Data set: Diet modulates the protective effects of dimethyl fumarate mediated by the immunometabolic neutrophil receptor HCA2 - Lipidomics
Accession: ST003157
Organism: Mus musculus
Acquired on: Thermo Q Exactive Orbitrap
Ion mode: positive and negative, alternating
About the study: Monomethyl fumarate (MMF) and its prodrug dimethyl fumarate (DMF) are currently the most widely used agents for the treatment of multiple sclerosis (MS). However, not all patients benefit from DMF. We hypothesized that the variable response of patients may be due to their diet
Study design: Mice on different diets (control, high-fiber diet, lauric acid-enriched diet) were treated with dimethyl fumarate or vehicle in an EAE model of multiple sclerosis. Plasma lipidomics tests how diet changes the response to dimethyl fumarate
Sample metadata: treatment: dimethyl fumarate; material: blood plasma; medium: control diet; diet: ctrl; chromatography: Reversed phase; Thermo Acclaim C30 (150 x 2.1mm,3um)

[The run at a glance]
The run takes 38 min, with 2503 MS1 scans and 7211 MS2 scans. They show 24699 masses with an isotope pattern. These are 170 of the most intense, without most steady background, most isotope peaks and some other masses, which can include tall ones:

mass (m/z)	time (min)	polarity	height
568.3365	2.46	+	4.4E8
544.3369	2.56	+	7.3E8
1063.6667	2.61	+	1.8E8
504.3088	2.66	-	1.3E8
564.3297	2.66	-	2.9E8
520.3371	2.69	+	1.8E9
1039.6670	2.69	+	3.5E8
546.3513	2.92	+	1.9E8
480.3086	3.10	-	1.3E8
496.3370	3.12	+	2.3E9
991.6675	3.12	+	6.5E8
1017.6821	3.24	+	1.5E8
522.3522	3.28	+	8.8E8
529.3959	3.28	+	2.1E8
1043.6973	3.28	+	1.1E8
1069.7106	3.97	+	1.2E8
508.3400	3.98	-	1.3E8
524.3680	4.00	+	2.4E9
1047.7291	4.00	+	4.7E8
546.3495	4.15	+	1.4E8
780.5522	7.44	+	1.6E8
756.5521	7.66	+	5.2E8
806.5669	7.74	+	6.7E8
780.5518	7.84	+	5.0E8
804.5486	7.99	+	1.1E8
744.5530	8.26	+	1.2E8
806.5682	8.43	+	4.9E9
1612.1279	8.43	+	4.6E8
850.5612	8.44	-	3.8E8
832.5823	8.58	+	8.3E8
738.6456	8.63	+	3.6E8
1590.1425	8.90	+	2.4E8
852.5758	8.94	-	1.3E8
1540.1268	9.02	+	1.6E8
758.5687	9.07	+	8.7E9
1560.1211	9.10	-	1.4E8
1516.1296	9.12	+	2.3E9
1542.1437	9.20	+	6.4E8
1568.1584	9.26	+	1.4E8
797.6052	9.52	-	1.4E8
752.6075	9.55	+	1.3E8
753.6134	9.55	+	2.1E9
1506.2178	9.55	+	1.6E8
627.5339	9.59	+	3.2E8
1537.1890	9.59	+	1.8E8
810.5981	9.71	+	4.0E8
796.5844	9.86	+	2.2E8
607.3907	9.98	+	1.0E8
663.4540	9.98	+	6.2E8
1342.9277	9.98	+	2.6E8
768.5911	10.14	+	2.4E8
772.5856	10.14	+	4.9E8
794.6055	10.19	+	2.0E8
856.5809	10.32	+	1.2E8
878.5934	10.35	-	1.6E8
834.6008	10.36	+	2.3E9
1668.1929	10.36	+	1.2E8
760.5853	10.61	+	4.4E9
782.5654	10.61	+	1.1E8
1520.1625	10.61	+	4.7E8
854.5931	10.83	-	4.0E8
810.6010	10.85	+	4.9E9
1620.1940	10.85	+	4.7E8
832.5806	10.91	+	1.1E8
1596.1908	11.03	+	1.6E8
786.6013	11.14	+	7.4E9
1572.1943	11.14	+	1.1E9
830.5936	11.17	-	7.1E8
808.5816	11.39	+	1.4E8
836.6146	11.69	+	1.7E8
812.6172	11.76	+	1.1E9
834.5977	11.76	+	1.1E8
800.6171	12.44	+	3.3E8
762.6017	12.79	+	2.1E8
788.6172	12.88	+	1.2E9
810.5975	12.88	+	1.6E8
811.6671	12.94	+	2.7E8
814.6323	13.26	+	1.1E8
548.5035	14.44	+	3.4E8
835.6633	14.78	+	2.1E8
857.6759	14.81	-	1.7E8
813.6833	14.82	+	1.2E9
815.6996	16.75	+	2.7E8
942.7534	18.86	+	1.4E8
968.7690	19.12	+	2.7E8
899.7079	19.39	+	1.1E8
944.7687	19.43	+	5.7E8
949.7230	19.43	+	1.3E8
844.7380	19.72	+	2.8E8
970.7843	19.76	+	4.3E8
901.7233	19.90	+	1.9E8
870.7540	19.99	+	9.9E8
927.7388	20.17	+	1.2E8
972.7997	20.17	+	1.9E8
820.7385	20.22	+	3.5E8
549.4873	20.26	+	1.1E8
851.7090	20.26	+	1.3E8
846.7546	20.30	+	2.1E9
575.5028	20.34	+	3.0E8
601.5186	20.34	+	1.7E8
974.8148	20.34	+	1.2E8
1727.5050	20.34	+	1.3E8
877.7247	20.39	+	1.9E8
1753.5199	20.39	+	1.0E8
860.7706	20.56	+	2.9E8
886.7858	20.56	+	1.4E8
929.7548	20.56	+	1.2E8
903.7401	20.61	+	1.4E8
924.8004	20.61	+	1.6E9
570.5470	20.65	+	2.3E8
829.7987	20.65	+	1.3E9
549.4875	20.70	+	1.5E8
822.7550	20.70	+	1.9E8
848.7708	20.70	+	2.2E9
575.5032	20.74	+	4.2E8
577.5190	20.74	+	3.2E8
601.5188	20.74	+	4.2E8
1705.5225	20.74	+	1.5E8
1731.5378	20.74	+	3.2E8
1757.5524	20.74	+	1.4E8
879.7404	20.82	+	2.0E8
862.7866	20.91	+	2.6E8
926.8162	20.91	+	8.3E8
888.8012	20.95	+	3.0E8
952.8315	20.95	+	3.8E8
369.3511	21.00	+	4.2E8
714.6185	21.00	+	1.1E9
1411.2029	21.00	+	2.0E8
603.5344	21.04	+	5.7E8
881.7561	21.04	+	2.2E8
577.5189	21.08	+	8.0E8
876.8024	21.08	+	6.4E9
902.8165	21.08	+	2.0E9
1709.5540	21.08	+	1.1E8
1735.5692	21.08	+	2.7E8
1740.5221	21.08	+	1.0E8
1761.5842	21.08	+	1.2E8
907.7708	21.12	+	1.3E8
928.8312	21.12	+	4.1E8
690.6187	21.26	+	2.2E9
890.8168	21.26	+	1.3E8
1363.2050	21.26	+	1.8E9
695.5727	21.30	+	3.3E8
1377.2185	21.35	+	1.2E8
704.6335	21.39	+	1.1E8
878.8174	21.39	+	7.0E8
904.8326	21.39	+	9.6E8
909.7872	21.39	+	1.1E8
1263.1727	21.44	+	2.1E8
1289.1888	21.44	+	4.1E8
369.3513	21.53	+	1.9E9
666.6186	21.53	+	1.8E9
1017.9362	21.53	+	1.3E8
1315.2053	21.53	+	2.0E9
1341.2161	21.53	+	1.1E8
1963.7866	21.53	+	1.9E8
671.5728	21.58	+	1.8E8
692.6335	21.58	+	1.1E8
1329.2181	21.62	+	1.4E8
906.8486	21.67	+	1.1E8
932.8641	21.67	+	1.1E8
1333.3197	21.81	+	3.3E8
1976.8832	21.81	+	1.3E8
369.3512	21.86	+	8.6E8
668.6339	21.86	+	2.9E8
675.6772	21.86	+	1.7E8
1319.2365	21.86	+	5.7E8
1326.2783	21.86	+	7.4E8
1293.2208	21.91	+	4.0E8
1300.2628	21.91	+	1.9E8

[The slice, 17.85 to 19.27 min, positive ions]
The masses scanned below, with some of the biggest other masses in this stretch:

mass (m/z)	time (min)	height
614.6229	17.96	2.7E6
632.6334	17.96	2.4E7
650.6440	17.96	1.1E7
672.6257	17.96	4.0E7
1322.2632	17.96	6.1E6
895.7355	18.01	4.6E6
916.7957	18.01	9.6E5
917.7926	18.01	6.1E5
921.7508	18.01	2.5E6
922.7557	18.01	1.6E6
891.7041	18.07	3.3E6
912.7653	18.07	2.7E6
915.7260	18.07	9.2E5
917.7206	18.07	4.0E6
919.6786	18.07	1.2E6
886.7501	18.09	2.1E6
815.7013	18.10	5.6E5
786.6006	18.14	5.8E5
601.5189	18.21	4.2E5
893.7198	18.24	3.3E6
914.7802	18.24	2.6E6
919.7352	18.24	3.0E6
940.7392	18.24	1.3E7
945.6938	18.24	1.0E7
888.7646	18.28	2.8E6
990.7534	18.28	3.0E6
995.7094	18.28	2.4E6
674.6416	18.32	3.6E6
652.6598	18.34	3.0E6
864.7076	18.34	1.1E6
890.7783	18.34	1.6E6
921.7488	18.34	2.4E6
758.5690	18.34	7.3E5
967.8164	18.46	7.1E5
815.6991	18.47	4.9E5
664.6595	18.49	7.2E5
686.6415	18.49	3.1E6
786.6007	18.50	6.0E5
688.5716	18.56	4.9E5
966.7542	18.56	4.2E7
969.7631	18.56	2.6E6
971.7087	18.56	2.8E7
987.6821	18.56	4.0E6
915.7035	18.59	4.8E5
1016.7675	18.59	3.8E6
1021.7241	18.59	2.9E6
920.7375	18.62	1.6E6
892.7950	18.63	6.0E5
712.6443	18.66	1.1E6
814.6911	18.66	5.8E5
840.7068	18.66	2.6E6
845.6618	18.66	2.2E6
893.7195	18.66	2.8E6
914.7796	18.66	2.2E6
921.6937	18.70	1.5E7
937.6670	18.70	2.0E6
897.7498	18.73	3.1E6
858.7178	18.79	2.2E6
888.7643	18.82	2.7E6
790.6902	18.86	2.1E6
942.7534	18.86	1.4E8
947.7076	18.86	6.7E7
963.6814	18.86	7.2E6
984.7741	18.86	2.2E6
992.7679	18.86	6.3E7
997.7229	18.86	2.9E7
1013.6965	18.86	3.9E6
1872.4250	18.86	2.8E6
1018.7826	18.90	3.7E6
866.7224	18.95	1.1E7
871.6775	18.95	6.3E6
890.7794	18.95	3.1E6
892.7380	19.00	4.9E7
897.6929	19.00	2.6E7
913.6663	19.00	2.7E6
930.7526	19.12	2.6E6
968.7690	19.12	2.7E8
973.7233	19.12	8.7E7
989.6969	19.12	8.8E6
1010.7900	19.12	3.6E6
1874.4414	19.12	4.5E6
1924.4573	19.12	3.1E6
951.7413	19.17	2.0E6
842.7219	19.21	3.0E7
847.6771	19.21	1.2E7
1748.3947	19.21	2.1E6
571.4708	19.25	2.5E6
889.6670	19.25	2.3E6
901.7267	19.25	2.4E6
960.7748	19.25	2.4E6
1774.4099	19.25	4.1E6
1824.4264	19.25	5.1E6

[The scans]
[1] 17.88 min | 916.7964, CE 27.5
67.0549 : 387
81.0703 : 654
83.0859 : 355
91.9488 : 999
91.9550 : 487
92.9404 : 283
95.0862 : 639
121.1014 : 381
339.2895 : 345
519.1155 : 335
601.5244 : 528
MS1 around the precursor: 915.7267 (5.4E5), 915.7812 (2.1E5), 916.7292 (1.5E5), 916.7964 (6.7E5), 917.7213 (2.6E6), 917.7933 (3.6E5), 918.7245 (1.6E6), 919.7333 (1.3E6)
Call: Best ion formula, uncertain: C57H106NO7+. Another ion of the same compound would help confirm this.
Fragment ions: 601.5244: C39H69O4+ | 339.2895: C21H39O3+ | 121.1014: C9H13+ | 95.0862: C7H11+ | 83.0859: C6H11+ | 81.0703: C6H9+ | 67.0549: C5H7+

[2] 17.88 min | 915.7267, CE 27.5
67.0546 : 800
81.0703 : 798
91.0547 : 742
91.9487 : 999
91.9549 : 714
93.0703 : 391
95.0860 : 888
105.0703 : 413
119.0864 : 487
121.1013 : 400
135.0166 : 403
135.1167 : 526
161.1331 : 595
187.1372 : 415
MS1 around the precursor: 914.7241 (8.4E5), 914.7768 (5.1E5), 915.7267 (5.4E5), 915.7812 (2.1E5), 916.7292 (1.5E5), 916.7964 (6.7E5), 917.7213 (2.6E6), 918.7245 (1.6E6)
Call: Ion formula C59H96NO6+; adduct and structure open. What was isolated is the M+1 isotope of that ion.

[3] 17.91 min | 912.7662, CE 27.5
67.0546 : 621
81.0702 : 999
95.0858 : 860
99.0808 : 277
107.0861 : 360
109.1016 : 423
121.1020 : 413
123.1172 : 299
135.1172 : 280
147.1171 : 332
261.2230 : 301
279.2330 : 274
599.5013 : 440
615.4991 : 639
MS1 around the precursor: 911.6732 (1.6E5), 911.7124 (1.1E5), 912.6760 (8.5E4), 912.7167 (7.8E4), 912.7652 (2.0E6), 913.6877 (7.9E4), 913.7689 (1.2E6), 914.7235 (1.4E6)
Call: Best ion formula, uncertain: C57H102NO7+.
Fragment ions: 615.4991: C39H67O5+ | 599.5013: C39H67O4+ | 279.2330: C18H31O2+ | 261.2230: C18H29O+ | 147.1171: C11H15+ | 135.1172: C10H15+ | 123.1172: C9H15+ | 121.1020: C9H13+ | 109.1016: C8H13+ | 107.0861: C8H11+ | 99.0808: C6H11O+ | 95.0858: C7H11+ | 81.0702: C6H9+ | 67.0546: C5H7+

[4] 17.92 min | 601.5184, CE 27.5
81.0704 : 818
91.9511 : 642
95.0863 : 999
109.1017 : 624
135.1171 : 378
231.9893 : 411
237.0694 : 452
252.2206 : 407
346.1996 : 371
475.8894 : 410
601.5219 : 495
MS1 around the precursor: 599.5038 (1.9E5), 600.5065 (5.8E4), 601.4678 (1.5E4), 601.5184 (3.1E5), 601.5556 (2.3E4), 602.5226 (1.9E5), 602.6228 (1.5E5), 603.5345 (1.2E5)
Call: C39H69O4+; most likely C39H70O5 as [M+H-H2O]+. No structure assigned.
Fragment ions: 601.5219: precursor | 135.1171: C10H15+ | 109.1017: C8H13+ | 95.0863: C7H11+ | 81.0704: C6H9+

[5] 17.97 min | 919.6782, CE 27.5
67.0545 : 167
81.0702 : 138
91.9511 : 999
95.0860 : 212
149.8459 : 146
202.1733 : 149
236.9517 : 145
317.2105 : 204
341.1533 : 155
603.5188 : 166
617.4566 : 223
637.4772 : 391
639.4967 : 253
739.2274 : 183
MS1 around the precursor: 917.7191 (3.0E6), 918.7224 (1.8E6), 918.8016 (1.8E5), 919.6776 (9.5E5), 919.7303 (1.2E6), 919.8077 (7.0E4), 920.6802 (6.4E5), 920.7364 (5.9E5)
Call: Best ion formula, uncertain: C59H92NaO6+. Another ion of the same compound would help confirm this. The spectrum may be mixed.

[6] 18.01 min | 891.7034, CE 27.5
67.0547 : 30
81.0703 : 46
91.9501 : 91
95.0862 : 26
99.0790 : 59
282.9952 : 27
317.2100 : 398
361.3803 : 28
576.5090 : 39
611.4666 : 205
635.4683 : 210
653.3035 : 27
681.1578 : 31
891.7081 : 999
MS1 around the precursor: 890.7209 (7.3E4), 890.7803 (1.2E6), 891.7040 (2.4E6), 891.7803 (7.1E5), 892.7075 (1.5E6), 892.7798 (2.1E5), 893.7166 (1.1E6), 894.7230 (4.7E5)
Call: Best ion formula, uncertain: C55H96NaO7+.
Fragment ions: 891.7081: precursor | 635.4683: C39H64NaO5+ | 95.0862: C7H11+ | 81.0703: C6H9+ | 67.0547: C5H7+

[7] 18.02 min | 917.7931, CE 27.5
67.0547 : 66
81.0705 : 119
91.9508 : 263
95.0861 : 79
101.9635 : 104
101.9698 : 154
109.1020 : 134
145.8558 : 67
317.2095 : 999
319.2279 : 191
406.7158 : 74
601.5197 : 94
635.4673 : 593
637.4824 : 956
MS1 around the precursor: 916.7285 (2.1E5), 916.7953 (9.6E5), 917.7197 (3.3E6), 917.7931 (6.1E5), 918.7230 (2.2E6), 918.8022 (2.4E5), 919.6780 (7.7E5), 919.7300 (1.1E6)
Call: Low-mass fragments fit 109.1020 C8H13+, 95.0861 C7H11+, 81.0705 C6H9+, 67.0547 C5H7+. The spectrum may be mixed.

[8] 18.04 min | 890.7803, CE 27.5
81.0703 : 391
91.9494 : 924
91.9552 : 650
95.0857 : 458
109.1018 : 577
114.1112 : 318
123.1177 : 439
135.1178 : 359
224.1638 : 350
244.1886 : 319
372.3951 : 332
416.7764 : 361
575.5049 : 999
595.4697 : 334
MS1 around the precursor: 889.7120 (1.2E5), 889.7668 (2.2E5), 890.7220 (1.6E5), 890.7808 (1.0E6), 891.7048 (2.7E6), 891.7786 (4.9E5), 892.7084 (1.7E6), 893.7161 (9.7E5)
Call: Best ion formula, uncertain: C55H104NO7+. Another ion of the same compound would help confirm this.

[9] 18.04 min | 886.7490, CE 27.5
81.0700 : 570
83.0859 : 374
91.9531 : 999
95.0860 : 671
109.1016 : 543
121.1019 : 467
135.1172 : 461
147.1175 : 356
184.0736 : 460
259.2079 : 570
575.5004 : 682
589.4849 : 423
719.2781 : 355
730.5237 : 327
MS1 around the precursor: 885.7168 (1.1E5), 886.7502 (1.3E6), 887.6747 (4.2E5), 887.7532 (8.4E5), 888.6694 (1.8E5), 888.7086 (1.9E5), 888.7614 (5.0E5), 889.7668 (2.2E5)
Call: Low-mass fragments fit 147.1175 C11H15+, 135.1172 C10H15+, 121.1019 C9H13+, 109.1016 C8H13+, 95.0860 C7H11+, 83.0859 C6H11+, 81.0700 C6H9+.

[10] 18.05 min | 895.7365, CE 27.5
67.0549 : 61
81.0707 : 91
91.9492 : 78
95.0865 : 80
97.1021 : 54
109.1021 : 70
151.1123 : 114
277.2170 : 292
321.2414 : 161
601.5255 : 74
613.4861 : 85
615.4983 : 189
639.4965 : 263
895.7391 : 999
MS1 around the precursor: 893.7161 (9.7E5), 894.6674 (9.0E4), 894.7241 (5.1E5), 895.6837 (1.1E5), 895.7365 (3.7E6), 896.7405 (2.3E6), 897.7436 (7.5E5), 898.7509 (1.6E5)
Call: Comes out with scan 3, and the two masses fit one molecule, C57H98O7, as [M+NH4]+ there and [M+H]+ here. Going by this scan only: Best ion formula, uncertain: C55H100NaO7+.
Fragment ions: 895.7391: precursor | 639.4965: C39H68NaO5+ | 601.5255: C39H69O4+ | 277.2170: C18H29O2+ | 151.1123: C10H15O+ | 109.1021: C8H13+ | 97.1021: C7H13+ | 95.0865: C7H11+ | 81.0707: C6H9+ | 67.0549: C5H7+

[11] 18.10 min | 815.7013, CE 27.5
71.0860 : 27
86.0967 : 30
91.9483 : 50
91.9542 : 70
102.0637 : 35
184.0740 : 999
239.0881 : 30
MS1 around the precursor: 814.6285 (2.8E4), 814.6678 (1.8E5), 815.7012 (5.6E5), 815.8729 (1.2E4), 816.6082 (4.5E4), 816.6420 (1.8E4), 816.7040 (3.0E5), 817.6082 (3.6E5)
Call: sphingomyelin; SM 42:1;O2; C47H95N2O6P; [M+H]+.
Fragment ions: 184.0740: C5H15NO4P+

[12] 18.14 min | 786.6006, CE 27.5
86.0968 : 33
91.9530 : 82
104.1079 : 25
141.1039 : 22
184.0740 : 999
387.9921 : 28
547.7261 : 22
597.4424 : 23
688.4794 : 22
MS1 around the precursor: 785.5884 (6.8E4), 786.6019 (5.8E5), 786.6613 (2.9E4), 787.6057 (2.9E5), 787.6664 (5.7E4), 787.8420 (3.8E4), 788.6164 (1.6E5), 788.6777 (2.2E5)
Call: Level 3: PC 36:2 | C44H84NO8P | [M+H]+.
Fragment ions: 184.0740: C5H15NO4P+

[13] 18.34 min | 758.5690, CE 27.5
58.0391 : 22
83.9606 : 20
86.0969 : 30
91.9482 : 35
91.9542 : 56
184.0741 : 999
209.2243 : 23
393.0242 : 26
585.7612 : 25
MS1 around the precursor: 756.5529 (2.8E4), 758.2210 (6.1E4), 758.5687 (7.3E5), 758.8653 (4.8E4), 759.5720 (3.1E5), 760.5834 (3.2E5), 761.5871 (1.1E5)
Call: Level 3: PC 34:2 | C42H80NO8P | [M+H]+.
Fragment ions: 184.0741: C5H15NO4P+

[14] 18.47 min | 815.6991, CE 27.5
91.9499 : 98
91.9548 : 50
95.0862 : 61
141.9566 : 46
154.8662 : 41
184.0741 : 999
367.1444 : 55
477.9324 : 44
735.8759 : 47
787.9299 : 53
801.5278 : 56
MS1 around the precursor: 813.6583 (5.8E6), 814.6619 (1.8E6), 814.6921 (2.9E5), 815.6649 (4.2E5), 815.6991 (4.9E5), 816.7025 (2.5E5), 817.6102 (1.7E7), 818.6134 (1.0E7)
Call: sphingomyelin; SM 42:1;O2; C47H95N2O6P; [M+H]+.
Fragment ions: 184.0741: C5H15NO4P+ | 95.0862: C7H11+

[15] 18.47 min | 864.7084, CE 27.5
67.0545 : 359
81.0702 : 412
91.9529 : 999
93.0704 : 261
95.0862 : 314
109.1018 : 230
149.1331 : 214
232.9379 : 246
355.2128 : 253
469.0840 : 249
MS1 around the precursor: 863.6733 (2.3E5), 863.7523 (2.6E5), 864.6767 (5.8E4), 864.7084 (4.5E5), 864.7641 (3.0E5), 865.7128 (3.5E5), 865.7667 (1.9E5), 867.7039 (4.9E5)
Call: Ion formula C55H94NO6+; adduct and structure open. A better scan would help confirm this.
Fragment ions: 355.2128: C19H31O6+ | 149.1331: C11H17+ | 109.1018: C8H13+ | 95.0862: C7H11+ | 93.0704: C7H9+ | 81.0702: C6H9+ | 67.0545: C5H7+

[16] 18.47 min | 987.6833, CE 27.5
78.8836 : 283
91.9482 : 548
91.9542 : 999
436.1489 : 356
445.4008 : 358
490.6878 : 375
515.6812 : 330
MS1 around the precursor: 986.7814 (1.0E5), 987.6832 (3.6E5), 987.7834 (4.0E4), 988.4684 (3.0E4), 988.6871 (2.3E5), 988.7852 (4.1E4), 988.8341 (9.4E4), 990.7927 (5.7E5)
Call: Best ion formula, uncertain: C63H96KO6+. Another ion of the same compound would help confirm this. Much of the strong signal is not assigned to this ion.

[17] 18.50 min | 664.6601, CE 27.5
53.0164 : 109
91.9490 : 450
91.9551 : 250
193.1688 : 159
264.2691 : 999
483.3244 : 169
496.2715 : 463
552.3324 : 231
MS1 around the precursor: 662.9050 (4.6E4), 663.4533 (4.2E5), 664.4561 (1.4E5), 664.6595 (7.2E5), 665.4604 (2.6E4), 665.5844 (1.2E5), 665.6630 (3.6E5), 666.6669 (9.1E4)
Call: C43H86NO3+; most likely C43H85NO3 as [M+H]+. No structure assigned. Much of the strong signal is not assigned to this ion.

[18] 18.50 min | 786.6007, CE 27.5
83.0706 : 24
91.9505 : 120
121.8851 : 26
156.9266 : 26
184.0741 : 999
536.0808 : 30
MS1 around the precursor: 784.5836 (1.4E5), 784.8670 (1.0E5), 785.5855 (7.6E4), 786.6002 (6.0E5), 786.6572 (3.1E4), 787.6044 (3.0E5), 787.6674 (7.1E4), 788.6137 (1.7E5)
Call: Fragments are those of a phosphatidylcholine. Mass fits PC 36:2, C44H84NO8P, as [M+H]+.
Fragment ions: 184.0741: C5H15NO4P+

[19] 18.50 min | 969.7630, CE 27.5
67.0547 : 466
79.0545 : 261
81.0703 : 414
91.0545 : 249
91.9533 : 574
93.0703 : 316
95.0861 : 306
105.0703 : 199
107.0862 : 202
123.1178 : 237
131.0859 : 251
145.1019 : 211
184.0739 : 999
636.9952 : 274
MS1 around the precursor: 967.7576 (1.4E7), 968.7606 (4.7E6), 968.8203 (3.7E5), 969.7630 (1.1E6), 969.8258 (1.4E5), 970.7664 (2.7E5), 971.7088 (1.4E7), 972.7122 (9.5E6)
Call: Low-mass fragments fit 145.1019 C11H13+, 131.0859 C10H11+, 123.1178 C9H15+, 107.0862 C8H11+, 105.0703 C8H9+, 95.0861 C7H11+, 93.0703 C7H9+, 91.0545 C7H7+, 81.0703 C6H9+, 79.0545 C6H7+, 67.0547 C5H7+. Commonly read as 91.0545 (benzyl or tropylium), though other structures fit.

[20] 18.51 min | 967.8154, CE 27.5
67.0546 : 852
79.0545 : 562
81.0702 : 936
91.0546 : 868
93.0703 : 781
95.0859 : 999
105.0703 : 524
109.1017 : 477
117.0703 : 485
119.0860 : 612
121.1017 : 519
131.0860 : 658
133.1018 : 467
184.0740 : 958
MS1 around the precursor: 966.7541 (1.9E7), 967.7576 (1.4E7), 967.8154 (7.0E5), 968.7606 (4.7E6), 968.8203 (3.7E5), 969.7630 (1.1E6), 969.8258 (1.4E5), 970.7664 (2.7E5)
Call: Low-mass fragments fit 133.1018 C10H13+, 131.0860 C10H11+, 121.1017 C9H13+, 119.0860 C9H11+, 117.0703 C9H9+, 109.1017 C8H13+, 105.0703 C8H9+, 95.0859 C7H11+, 93.0703 C7H9+, 91.0546 C7H7+, 81.0702 C6H9+, 79.0545 C6H7+, 67.0546 C5H7+. Commonly read as 91.0546 (benzyl or tropylium), though other structures fit. The spectrum may be mixed.

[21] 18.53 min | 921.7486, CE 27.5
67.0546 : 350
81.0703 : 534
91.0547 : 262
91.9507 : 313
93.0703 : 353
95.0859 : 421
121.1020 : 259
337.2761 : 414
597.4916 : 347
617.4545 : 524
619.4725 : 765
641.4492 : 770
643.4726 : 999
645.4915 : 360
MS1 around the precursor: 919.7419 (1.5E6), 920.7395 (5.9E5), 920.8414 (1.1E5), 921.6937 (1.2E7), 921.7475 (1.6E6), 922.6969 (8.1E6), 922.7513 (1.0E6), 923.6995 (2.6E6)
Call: Best ion formula, uncertain: C57H102NaO7+. A better scan would help confirm this. The spectrum may be mixed.
Fragment ions: 619.4725: C39H64NaO4+ | 337.2761: C21H37O3+ | 121.1020: C9H13+ | 95.0859: C7H11+ | 93.0703: C7H9+ | 91.0547: C7H7+ | 81.0703: C6H9+ | 67.0546: C5H7+

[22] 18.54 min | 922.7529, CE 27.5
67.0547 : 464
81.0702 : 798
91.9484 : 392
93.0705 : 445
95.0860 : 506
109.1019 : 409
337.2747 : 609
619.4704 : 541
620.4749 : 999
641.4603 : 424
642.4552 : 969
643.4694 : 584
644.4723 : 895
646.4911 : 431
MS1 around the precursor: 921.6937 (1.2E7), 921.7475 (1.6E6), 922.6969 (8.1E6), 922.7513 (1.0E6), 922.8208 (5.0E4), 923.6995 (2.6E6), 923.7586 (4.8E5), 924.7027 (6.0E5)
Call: Best ion formula, uncertain: C57H102NaO7+. The spectrum may be mixed.

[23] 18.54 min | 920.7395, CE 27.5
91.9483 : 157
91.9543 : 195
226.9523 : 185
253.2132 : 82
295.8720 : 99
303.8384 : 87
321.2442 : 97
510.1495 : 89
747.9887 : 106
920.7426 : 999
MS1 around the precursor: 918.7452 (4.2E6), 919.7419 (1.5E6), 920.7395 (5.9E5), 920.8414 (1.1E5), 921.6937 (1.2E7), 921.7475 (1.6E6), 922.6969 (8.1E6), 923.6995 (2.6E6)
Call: Ion formula C57H100NaO7+; adduct and structure open. What was isolated is the M+1 isotope of that ion.

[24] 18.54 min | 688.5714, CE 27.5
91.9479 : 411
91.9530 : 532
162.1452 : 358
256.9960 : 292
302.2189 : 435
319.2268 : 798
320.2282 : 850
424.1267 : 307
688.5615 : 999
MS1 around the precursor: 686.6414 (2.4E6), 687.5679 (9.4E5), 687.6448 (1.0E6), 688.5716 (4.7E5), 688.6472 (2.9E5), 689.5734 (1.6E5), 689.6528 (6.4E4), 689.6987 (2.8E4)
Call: Best ion formula, uncertain: C45H76NaO3+. What was isolated is the M+1 isotope of that ion.

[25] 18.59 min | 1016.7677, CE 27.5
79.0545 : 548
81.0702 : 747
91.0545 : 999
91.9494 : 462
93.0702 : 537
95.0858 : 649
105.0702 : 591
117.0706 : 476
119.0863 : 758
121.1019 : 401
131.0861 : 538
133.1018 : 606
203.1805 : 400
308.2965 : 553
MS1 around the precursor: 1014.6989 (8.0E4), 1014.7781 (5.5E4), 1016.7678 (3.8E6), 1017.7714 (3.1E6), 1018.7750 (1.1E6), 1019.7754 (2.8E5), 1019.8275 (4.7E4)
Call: Ion formula C67H102NO6+; adduct and structure open.
Fragment ions: 308.2965: C20H38NO+ | 203.1805: C15H23+ | 133.1018: C10H13+ | 131.0861: C10H11+ | 121.1019: C9H13+ | 119.0863: C9H11+ | 117.0706: C9H9+ | 105.0702: C8H9+ | 95.0858: C7H11+ | 93.0702: C7H9+ | 91.0545: C7H7+ | 81.0702: C6H9+ | 79.0545: C6H7+

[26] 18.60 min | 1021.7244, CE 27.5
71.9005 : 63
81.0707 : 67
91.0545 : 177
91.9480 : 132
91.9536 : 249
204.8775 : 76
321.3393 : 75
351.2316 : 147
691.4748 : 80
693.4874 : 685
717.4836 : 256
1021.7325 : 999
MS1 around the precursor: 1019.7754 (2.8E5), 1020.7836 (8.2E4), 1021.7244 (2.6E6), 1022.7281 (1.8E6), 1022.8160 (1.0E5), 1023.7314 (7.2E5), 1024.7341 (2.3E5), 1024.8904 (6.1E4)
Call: Best ion formula, uncertain: C67H98NaO6+.
Fragment ions: 1021.7325: precursor | 717.4836: C47H66NaO4+ | 91.0545: C7H7+ | 81.0707: C6H9+

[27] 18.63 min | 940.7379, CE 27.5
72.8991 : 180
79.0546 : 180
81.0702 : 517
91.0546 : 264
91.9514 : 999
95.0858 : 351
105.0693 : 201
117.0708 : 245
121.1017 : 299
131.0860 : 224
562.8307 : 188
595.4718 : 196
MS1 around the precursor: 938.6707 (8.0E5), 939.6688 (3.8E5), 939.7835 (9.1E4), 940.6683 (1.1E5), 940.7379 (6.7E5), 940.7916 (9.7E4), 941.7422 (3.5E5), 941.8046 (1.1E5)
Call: Ion formula C61H98NO6+; adduct and structure open.
Fragment ions: 595.4718: C39H63O4+ | 131.0860: C10H11+ | 121.1017: C9H13+ | 117.0708: C9H9+ | 105.0693: C8H9+ | 95.0858: C7H11+ | 91.0546: C7H7+ | 81.0702: C6H9+ | 79.0546: C6H7+

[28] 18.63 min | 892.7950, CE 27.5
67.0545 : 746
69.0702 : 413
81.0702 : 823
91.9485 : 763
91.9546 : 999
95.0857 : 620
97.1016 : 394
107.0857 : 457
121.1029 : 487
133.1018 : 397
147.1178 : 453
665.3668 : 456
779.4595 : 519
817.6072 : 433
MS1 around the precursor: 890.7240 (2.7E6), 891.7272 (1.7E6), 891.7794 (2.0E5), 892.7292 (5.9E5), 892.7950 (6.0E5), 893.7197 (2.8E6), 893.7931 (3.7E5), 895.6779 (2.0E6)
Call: Best ion formula, uncertain: C55H106NO7+. The call may need more than this one scan.
Fragment ions: 147.1178: C11H15+ | 133.1018: C10H13+ | 107.0857: C8H11+ | 97.1016: C7H13+ | 95.0857: C7H11+ | 81.0702: C6H9+ | 69.0702: C5H9+ | 67.0545: C5H7+

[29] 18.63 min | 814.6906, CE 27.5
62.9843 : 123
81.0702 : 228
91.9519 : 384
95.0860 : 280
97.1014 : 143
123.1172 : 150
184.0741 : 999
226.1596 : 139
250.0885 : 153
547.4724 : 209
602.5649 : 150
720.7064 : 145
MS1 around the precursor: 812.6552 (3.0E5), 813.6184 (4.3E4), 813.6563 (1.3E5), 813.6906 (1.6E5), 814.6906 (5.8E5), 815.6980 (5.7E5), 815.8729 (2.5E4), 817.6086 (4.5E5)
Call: Low-mass fragments fit 123.1172 C9H15+, 97.1014 C7H13+, 95.0860 C7H11+, 81.0702 C6H9+.

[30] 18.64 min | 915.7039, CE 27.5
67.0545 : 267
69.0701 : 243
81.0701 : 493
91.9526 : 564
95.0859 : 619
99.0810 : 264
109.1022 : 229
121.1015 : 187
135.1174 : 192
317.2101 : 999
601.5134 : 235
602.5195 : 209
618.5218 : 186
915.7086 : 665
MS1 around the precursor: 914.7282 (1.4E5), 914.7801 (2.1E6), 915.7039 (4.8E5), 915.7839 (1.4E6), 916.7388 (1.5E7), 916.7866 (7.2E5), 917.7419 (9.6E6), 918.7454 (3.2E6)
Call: Low-mass fragments fit 135.1174 C10H15+, 121.1015 C9H13+, 109.1022 C8H13+, 95.0859 C7H11+, 81.0701 C6H9+, 69.0701 C5H9+, 67.0545 C5H7+. The spectrum may be mixed.

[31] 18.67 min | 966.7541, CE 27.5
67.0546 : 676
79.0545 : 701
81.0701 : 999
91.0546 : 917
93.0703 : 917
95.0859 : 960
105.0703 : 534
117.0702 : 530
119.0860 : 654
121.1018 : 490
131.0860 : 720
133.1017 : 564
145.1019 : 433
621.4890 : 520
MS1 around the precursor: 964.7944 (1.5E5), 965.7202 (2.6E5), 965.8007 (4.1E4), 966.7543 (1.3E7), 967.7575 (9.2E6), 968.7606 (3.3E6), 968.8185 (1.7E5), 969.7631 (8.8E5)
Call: Comes out with scan 16, and the two masses fit one molecule, C63H96O6, as [M+K]+ there and [M+NH4]+ here. Lipid: TG 60:13 (C63H96O6, [M+NH4]+).
Fragment ions: 621.4890: C41H65O4+ | 145.1019: C11H13+ | 133.1017: C10H13+ | 131.0860: C10H11+ | 121.1018: C9H13+ | 119.0860: C9H11+ | 117.0702: C9H9+ | 105.0703: C8H9+ | 95.0859: C7H11+ | 93.0703: C7H9+ | 91.0546: C7H7+ | 81.0701: C6H9+ | 79.0545: C6H7+ | 67.0546: C5H7+

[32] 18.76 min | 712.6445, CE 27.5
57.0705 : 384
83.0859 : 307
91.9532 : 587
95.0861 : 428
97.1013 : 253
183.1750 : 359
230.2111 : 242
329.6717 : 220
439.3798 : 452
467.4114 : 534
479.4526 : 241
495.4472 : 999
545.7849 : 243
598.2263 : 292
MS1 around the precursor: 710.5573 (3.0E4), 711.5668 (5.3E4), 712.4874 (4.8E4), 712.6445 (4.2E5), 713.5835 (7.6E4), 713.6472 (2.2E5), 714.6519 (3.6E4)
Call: Ion formula C43H86NO6+; adduct and structure open.

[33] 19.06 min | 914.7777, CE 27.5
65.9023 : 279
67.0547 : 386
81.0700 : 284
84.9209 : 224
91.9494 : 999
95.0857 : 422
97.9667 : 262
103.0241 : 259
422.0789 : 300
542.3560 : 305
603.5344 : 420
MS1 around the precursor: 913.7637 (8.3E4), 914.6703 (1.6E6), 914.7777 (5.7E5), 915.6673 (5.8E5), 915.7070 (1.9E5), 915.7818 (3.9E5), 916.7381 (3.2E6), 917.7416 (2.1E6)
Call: Low-mass fragments fit 95.0857 C7H11+, 81.0700 C6H9+, 67.0547 C5H7+. The spectrum may be mixed.

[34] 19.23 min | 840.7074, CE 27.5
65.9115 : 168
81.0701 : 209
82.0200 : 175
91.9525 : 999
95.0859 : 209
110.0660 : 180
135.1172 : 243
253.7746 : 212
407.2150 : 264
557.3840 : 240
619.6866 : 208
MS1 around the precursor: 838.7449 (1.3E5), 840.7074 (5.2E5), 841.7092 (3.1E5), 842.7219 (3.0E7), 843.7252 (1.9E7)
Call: Best ion formula, uncertain: C53H94NO6+. Much of the strong signal is not assigned to this ion.

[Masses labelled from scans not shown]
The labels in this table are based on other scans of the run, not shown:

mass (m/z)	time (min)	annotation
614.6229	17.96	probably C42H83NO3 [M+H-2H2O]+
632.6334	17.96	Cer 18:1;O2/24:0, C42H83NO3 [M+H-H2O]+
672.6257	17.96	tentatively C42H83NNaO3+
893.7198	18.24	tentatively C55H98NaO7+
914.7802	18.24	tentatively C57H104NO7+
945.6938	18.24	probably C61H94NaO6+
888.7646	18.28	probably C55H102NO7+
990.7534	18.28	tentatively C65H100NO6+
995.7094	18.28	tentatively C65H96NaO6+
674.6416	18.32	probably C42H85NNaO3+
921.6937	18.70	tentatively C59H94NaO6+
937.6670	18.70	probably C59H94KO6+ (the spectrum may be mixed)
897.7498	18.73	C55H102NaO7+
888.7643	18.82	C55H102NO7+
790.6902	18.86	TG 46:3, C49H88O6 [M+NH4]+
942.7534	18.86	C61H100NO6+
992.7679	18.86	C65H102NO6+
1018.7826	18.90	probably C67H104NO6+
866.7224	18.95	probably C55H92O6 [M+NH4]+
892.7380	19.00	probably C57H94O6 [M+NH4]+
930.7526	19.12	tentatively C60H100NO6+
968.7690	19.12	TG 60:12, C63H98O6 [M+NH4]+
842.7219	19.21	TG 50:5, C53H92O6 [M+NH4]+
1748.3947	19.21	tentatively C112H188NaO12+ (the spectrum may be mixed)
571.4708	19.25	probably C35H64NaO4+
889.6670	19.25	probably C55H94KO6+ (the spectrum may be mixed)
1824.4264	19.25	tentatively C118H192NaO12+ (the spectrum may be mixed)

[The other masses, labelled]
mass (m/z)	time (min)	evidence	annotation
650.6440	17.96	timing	probably [M+H]+ of the molecule that gives 672.6257 (tentatively C42H83NO3)
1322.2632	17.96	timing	probably [2M+Na]+ of the molecule that gives 632.6334 (Cer 18:1;O2/24:0)
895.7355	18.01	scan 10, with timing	tentatively C55H100NaO7+, though it may just be [M+H]+ of the molecule that gives 912.7653 (tentatively C57H98O7)
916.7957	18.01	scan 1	tentatively C57H106NO7+
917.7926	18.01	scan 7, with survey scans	probably an isotope peak of 916.7957
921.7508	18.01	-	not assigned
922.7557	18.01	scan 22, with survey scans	probably an isotope peak of 921.7508
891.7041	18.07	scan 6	tentatively C55H96NaO7+
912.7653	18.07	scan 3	tentatively C57H102NO7+, which with 917.7206 fits [M+NH4]+ of C57H98O7
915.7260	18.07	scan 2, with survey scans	probably an isotope peak of 914.7231
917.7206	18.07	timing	probably [M+Na]+ of the molecule that gives 912.7653 (tentatively C57H98O7)
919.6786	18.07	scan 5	tentatively C59H92NaO6+ (the spectrum may be mixed)
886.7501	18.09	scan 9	not assigned
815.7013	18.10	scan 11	SM 42:1;O2, C47H95N2O6P [M+H]+
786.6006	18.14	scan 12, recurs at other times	PC 36:2, C44H84NO8P [M+H]+ (perhaps background, or a peak's tail)
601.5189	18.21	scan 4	probably C39H70O5 [M+H-H2O]+
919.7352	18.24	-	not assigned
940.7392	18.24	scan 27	C61H98NO6+
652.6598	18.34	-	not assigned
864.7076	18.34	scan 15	probably C55H94NO6+
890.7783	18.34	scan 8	tentatively C55H104NO7+
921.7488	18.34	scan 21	tentatively C57H102NaO7+ (the spectrum may be mixed)
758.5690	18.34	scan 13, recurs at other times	PC 34:2, C42H80NO8P [M+H]+ (perhaps background, or a peak's tail)
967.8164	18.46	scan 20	not assigned
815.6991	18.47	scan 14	SM 42:1;O2, C47H95N2O6P [M+H]+
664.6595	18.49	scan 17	probably C43H85NO3 [M+H]+ (the spectrum may be mixed)
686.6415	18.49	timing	probably [M+Na]+ of the molecule that gives 664.6595 (C43H85NO3)
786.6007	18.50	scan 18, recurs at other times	PC 36:2, C44H84NO8P [M+H]+ (perhaps background, or a peak's tail)
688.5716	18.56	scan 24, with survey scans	probably an isotope peak of 687.5680
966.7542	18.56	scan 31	TG 60:13, C63H96O6 [M+NH4]+
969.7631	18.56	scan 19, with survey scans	probably an isotope peak of 966.7542
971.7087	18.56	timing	probably [M+Na]+ of the molecule that gives 966.7542 (TG 60:13)
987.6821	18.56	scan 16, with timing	probably [M+K]+ of the molecule that gives 966.7542 (TG 60:13)
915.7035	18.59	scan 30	not assigned
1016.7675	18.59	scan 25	C67H102NO6+
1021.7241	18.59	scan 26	tentatively C67H98NaO6+
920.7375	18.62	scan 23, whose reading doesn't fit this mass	not assigned
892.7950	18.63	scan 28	tentatively C55H106NO7+
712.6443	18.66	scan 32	probably C43H86NO6+
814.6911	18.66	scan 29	not assigned
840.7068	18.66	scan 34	tentatively C53H94NO6+ (the spectrum may be mixed)
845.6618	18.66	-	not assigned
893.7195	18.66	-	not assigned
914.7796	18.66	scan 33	not assigned
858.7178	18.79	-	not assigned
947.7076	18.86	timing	probably [M+Na]+ of the molecule that gives 942.7534 (C61H96O6)
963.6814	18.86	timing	probably [M+K]+ of the molecule that gives 942.7534 (C61H96O6)
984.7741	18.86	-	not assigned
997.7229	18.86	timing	probably [M+Na]+ of the molecule that gives 992.7679 (C65H98O6)
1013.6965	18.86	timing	probably [M+K]+ of the molecule that gives 992.7679 (C65H98O6)
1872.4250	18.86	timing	probably [2M+Na]+ of the molecule that gives 942.7534 (C61H96O6)
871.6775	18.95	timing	probably [M+Na]+ of the molecule that gives 866.7224 (C55H92O6)
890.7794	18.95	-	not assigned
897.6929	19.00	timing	probably [M+Na]+ of the molecule that gives 892.7380 (C57H94O6)
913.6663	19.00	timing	probably [M+K]+ of the molecule that gives 892.7380 (C57H94O6)
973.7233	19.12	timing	probably [M+Na]+ of the molecule that gives 968.7690 (TG 60:12)
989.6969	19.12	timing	probably [M+K]+ of the molecule that gives 968.7690 (TG 60:12)
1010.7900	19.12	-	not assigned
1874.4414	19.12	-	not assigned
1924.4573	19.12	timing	probably [2M+Na]+ of the molecule that gives 968.7690 (TG 60:12)
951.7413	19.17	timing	probably [M+H]+ of the molecule that gives 968.7690 (TG 60:12)
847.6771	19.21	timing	probably [M+Na]+ of the molecule that gives 842.7219 (TG 50:5)
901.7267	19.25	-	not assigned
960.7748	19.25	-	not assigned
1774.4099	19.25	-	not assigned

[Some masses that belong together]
- At 17.96 min, 2 masses probably come from one molecule, Cer 18:1;O2/24:0 (C42H83NO3): 632.6334 [M+H-H2O]+ and 1322.2632 [2M+Na]+.
- At 17.96 min, 2 masses probably come from one molecule, C42H83NO3: 672.6257 [M+Na]+ and 650.6440 [M+H]+.
- At 18.07 min, 2 masses probably come from one molecule, C57H98O7: 912.7653 [M+NH4]+ and 917.7206 [M+Na]+.
- At 18.49 min, 2 masses probably come from one molecule, C43H85NO3: 664.6595 [M+H]+ and 686.6415 [M+Na]+.
- At 18.56 min, 3 masses probably come from one molecule, TG 60:13 (C63H96O6): 966.7542 [M+NH4]+, 971.7087 [M+Na]+ and 987.6821 [M+K]+.
- At 18.86 min, 4 masses probably come from one molecule, C61H96O6: 942.7534 [M+NH4]+, 947.7076 [M+Na]+, 963.6814 [M+K]+ and 1872.4250 [2M+Na]+.
- At 18.86 min, 3 masses probably come from one molecule, C65H98O6: 992.7679 [M+NH4]+, 997.7229 [M+Na]+ and 1013.6965 [M+K]+.
- At 18.95 min, 2 masses probably come from one molecule, C55H92O6: 866.7224 [M+NH4]+ and 871.6775 [M+Na]+.
- At 19.00 min, 3 masses probably come from one molecule, C57H94O6: 892.7380 [M+NH4]+, 897.6929 [M+Na]+ and 913.6663 [M+K]+.
- At 19.12 min, 5 masses probably come from one molecule, TG 60:12 (C63H98O6): 968.7690 [M+NH4]+, 951.7413 [M+H]+, 973.7233 [M+Na]+, 989.6969 [M+K]+ and 1924.4573 [2M+Na]+.
- At 19.21 min, 2 masses probably come from one molecule, TG 50:5 (C53H92O6): 842.7219 [M+NH4]+ and 847.6771 [M+Na]+.